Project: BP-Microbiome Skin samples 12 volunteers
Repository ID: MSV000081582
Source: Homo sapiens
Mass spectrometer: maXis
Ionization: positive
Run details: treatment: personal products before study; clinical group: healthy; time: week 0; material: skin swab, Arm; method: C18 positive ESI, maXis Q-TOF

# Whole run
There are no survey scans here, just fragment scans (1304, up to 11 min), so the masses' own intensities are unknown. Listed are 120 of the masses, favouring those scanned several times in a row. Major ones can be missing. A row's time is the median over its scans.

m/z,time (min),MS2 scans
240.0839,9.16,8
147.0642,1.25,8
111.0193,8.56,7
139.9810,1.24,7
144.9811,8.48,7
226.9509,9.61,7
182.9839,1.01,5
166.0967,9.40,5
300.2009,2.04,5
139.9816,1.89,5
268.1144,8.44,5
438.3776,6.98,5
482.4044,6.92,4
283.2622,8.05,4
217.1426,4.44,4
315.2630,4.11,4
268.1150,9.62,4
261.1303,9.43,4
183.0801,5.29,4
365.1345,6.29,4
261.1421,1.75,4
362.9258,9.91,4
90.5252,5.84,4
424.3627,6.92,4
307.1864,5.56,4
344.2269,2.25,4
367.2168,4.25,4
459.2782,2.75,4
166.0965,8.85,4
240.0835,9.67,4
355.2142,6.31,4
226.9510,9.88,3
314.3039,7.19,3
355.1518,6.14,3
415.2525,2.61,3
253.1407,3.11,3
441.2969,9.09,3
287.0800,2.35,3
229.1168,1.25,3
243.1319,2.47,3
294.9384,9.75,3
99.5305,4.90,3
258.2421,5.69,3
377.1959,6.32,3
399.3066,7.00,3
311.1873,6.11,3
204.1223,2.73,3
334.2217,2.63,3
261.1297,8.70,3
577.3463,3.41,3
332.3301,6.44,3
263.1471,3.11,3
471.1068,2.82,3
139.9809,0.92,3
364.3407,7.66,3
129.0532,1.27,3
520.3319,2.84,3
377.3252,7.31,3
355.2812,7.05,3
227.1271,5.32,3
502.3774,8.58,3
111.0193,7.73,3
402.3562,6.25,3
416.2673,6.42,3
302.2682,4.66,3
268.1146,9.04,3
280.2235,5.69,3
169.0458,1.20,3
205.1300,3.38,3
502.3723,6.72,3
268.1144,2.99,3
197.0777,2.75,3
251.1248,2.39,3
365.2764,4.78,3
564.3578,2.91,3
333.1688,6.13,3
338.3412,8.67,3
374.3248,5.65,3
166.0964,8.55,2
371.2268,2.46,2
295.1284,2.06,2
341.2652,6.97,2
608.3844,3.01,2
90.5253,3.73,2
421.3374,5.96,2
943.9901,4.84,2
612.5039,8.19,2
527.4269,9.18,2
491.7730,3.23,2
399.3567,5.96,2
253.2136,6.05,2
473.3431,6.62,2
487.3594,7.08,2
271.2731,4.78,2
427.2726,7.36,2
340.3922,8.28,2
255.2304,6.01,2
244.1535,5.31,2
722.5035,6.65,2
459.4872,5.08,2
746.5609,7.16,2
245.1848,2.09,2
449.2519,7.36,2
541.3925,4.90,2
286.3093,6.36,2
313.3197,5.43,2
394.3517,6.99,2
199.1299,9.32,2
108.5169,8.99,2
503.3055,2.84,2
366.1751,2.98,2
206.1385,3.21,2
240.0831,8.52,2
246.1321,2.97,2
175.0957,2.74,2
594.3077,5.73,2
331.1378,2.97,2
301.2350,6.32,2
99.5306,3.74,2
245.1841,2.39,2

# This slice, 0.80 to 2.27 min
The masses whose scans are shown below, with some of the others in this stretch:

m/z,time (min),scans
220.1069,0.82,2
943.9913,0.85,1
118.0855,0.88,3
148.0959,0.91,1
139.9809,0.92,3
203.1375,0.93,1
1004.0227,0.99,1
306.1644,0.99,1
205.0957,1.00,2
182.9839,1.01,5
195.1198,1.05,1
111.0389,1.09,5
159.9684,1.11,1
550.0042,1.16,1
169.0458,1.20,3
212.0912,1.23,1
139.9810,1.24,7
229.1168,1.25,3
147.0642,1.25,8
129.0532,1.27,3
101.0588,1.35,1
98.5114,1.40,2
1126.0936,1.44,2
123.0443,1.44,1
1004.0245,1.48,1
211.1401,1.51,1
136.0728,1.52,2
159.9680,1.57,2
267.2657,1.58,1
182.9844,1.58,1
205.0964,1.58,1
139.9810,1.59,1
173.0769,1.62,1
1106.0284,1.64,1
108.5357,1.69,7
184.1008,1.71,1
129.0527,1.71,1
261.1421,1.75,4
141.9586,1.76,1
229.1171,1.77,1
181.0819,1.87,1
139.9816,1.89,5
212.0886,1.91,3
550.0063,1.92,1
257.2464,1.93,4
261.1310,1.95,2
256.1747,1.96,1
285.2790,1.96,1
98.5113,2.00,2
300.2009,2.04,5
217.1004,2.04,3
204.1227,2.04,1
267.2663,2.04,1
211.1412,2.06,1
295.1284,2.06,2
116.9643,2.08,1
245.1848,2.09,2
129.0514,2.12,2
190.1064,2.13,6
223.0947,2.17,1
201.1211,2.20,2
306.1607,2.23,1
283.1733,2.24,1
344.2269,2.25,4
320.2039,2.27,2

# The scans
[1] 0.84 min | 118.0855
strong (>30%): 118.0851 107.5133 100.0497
Best ion formula, uncertain: C5H12NO2+. This scan alone may not settle the call.

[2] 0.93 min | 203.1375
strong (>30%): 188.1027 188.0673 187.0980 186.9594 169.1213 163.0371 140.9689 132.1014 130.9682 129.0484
Composition C9H19N2O3+; not identified further. This scan alone may not settle the call. Some main peaks are unassigned, so the spectrum may be mixed.

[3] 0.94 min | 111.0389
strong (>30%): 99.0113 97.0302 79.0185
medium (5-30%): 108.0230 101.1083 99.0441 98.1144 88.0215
No formula scored well. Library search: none.

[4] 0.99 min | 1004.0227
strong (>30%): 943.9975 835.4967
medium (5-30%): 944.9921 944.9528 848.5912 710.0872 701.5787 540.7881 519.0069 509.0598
Neutral losses: C3H9N to 944.9528, C2H4O2 to 943.9975. No formula scored well. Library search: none.

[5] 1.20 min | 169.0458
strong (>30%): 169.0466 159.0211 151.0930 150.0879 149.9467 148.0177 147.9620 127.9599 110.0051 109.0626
Best ion formula, uncertain: C6H10NaO4+. This ion alone may not settle the call. Some main peaks are unassigned, so the spectrum may be mixed.

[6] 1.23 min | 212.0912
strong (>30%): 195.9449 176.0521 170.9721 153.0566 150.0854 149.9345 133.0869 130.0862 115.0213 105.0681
Best ion formula, uncertain: C10H14NO4+. This ion alone may not settle the call. Some main peaks are unassigned, so the spectrum may be mixed.

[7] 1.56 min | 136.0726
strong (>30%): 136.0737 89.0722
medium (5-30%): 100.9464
Best ion formula, uncertain: C6H11NNaO+. This ion alone may not settle the call.

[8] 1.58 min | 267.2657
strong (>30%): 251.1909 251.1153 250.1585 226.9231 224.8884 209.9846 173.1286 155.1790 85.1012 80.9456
Fragments with one fitting formula: 155.1790 C11H23+. No formula scored well. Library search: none.

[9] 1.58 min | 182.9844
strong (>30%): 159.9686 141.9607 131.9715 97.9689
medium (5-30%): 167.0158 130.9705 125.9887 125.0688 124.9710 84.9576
Likely inorganic or metal-containing ion.

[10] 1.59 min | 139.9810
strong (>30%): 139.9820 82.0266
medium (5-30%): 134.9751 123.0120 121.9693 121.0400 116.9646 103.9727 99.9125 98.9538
Likely inorganic or metal-containing ion. This scan alone may not settle the call.

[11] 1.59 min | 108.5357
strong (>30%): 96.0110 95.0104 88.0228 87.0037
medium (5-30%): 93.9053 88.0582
Likely inorganic or metal-containing ion. This scan alone may not settle the call.

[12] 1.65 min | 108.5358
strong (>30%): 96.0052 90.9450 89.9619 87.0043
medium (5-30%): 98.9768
Likely inorganic or metal-containing ion. This scan alone may not settle the call.

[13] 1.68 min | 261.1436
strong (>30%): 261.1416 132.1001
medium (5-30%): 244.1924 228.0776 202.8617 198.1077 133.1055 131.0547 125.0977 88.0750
Composition C11H21N2O5+; not identified further. This scan alone may not settle the call. Some main peaks are unassigned, so the spectrum may be mixed.

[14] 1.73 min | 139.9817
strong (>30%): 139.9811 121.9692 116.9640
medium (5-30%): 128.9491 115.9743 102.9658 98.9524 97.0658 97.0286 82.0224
Likely inorganic or metal-containing ion. This scan alone may not settle the call.

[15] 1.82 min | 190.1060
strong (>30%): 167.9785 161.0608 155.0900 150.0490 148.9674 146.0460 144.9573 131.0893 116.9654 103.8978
Best ion formula, uncertain: C8H16NO4+. This scan alone may not settle the call. Some main peaks are unassigned, so the spectrum may be mixed.

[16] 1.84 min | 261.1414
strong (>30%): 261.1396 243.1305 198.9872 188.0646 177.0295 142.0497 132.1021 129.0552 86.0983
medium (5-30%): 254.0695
Neutral losses: H2O to 243.1305. No formula scored well. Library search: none.

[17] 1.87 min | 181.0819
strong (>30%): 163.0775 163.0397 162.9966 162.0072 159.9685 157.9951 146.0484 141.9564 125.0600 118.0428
Best ion formula, uncertain: C8H14NaO3+. This ion alone may not settle the call. Some main peaks are unassigned, so the spectrum may be mixed.

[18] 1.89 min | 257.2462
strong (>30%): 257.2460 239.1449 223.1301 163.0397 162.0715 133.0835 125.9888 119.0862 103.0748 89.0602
Best ion formula, uncertain: C16H33O2+. This scan alone may not settle the call. Some main peaks are unassigned, so the spectrum may be mixed.

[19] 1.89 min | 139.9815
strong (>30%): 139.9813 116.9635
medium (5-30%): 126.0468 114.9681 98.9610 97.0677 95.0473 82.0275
Likely inorganic or metal-containing ion. This scan alone may not settle the call.

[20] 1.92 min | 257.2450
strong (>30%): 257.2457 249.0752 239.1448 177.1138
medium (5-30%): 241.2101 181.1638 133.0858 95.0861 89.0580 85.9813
Best ion formula, uncertain: C16H33O2+. This scan alone may not settle the call. Some main peaks are unassigned, so the spectrum may be mixed.

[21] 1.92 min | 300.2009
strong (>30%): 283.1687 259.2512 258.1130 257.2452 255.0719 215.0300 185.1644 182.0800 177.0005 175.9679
Composition C12H30NO7+; not identified further. This scan alone may not settle the call. Some main peaks are unassigned, so the spectrum may be mixed.

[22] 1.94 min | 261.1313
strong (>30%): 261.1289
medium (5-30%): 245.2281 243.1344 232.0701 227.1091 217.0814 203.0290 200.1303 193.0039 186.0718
Composition C10H22NaO6+; not identified further. This ion alone may not settle the call.

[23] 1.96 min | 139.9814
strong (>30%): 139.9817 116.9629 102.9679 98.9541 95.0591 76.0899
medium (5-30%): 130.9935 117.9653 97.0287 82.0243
Likely inorganic or metal-containing ion. This scan alone may not settle the call.

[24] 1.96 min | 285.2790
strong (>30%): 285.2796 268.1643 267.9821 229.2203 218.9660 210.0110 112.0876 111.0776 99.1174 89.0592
Best ion formula, uncertain: C18H37O2+. Some main peaks are unassigned, so the spectrum may be mixed.

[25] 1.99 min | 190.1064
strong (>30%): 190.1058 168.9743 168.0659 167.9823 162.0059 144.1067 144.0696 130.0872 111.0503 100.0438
Composition C8H16NO4+; not identified further. This scan alone may not settle the call. Some main peaks are unassigned, so the spectrum may be mixed.

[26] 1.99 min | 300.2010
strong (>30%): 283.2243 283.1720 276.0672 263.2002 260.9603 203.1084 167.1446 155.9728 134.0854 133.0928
Composition C12H30NO7+; not identified further. This scan alone may not settle the call. Some main peaks are unassigned, so the spectrum may be mixed.

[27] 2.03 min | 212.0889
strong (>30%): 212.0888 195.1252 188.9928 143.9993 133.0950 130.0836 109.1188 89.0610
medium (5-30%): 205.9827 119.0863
Best ion formula, uncertain: C8H15NNaO4+. This ion alone may not settle the call.

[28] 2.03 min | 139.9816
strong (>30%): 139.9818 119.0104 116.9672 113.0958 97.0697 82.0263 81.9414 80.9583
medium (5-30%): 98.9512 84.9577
Likely inorganic or metal-containing ion. This scan alone may not settle the call.

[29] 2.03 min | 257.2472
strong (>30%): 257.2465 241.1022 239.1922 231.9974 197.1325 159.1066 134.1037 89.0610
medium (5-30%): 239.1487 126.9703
Best ion formula, uncertain: C16H33O2+. This scan alone may not settle the call. Some main peaks are unassigned, so the spectrum may be mixed.

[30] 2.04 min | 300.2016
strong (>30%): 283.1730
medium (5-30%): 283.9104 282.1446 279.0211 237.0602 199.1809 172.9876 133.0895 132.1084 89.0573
Composition C12H30NO7+; not identified further. This scan alone may not settle the call. Some main peaks are unassigned, so the spectrum may be mixed.

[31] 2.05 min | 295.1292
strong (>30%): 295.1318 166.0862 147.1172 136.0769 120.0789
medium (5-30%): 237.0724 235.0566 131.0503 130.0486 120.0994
[M+H]+ of C14H18N2O5; best candidate, uncertain: Glutamylphenylalanine, NC(CCC(=O)NC(Cc1ccccc1)C(=O)O)C(=O)O. Some main peaks are unassigned, so the spectrum may be mixed.

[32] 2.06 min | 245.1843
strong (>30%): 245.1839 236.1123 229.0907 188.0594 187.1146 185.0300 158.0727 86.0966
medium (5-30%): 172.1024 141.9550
Composition C12H25N2O3+; not identified further. This scan alone may not settle the call. Some main peaks are unassigned, so the spectrum may be mixed.

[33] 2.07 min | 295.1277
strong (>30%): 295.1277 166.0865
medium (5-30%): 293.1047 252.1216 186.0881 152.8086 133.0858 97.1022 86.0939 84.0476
[M+H]+ of C14H18N2O5; best candidate, uncertain: Glutamylphenylalanine, NC(CCC(=O)NC(Cc1ccccc1)C(=O)O)C(=O)O.

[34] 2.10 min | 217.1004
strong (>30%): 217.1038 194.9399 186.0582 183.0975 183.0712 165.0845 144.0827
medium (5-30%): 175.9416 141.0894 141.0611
Neutral losses: CH5N to 186.0582. No formula scored well. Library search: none.

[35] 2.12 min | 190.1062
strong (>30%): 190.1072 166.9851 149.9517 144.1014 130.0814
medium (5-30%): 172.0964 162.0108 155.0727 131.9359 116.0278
Best ion formula, uncertain: C8H16NO4+. Some main peaks are unassigned, so the spectrum may be mixed.

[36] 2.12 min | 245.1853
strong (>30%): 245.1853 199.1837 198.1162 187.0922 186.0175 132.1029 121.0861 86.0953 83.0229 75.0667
Composition C12H25N2O3+; not identified further. This scan alone may not settle the call.

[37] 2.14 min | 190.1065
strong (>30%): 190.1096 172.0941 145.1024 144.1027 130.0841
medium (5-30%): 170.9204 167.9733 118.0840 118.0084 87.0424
Neutral losses: C2H4O2 to 130.0841. Fragments with one fitting formula: 144.1027 C7H14NO2+. No formula scored well. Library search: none.

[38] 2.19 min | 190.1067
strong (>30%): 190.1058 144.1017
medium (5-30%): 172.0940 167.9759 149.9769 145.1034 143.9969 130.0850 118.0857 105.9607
Best ion formula, uncertain: C8H16NO4+. Likely class: Carboxylic acids and derivatives.
Peak assignments: 118.0857 C5H12NO2+; 130.0850 C6H12NO2+; 144.1017 C7H14NO2+; 190.1058 precursor

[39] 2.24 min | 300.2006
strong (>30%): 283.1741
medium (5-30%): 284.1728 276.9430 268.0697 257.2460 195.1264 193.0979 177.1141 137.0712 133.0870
Neutral losses: NH3 to 283.1741. No formula scored well. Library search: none.

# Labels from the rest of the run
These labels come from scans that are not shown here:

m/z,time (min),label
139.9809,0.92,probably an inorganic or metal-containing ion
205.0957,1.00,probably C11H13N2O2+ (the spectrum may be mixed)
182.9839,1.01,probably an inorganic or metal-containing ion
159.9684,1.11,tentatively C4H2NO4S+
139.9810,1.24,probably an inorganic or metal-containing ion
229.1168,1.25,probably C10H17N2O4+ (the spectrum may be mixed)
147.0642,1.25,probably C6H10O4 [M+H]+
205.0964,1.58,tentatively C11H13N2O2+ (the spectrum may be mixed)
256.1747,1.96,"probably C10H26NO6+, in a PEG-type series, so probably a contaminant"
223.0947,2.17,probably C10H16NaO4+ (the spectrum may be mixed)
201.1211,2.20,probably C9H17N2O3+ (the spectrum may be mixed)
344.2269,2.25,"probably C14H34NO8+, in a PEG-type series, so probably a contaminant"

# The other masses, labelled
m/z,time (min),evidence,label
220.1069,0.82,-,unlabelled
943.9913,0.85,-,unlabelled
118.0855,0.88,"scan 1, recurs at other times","tentatively C5H12NO2+ (perhaps background, or a peak's tail)"
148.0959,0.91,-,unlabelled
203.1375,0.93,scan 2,probably C9H19N2O3+ (the spectrum may be mixed)
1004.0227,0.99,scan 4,unlabelled
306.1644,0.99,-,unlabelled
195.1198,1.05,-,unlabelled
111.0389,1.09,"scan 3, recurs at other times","unlabelled (perhaps background, or a peak's tail)"
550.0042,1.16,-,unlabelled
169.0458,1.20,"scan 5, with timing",probably [M+Na]+ of the molecule that gives 147.0642 (C6H10O4)
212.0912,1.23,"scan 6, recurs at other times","tentatively C10H14NO4+ (the spectrum may be mixed) (perhaps background, or a peak's tail)"
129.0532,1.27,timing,probably [M+H-H2O]+ of the molecule that gives 147.0642 (C6H10O4)
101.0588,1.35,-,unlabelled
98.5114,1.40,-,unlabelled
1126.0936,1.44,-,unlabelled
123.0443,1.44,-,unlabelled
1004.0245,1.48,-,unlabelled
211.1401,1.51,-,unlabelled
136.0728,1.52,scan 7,tentatively C6H11NNaO+
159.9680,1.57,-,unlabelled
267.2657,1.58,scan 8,unlabelled
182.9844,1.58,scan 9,probably an inorganic or metal-containing ion
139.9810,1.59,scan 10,probably an inorganic or metal-containing ion
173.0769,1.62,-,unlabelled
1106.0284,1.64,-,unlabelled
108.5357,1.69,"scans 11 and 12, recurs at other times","probably an inorganic or metal-containing ion (perhaps background, or a peak's tail)"
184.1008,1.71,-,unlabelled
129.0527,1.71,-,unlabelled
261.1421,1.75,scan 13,probably C11H21N2O5+ (the spectrum may be mixed)
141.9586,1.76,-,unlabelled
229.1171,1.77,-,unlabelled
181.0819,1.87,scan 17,tentatively C8H14NaO3+ (the spectrum may be mixed)
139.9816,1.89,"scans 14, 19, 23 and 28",probably an inorganic or metal-containing ion
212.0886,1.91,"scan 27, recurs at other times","tentatively C8H15NNaO4+ (perhaps background, or a peak's tail)"
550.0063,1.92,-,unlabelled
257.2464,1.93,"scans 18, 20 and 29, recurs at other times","tentatively C16H33O2+ (the spectrum may be mixed) (perhaps background, or a peak's tail)"
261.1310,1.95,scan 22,probably C10H22NaO6+
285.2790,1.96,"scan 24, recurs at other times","tentatively C18H37O2+ (the spectrum may be mixed) (perhaps background, or a peak's tail)"
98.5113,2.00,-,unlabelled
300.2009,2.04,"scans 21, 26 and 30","probably C12H30NO7+ (the spectrum may be mixed), in a PEG-type series, so probably a contaminant"
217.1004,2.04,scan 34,unlabelled
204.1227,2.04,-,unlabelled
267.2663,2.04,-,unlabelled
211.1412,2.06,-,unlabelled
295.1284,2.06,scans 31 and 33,"tentatively Glutamylphenylalanine, C14H18N2O5 [M+H]+ (the spectrum may be mixed)"
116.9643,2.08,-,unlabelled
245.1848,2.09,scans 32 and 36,probably C12H25N2O3+ (the spectrum may be mixed)
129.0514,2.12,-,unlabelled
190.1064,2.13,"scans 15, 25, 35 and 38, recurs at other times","tentatively C8H16NO4+ (the spectrum may be mixed) (perhaps background, or a peak's tail)"
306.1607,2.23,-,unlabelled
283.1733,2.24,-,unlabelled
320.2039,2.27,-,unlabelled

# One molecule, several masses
- At 1.25 min, 3 masses probably come from one molecule, C6H10O4: 147.0642 [M+H]+, 169.0458 [M+Na]+ and 129.0532 [M+H-H2O]+.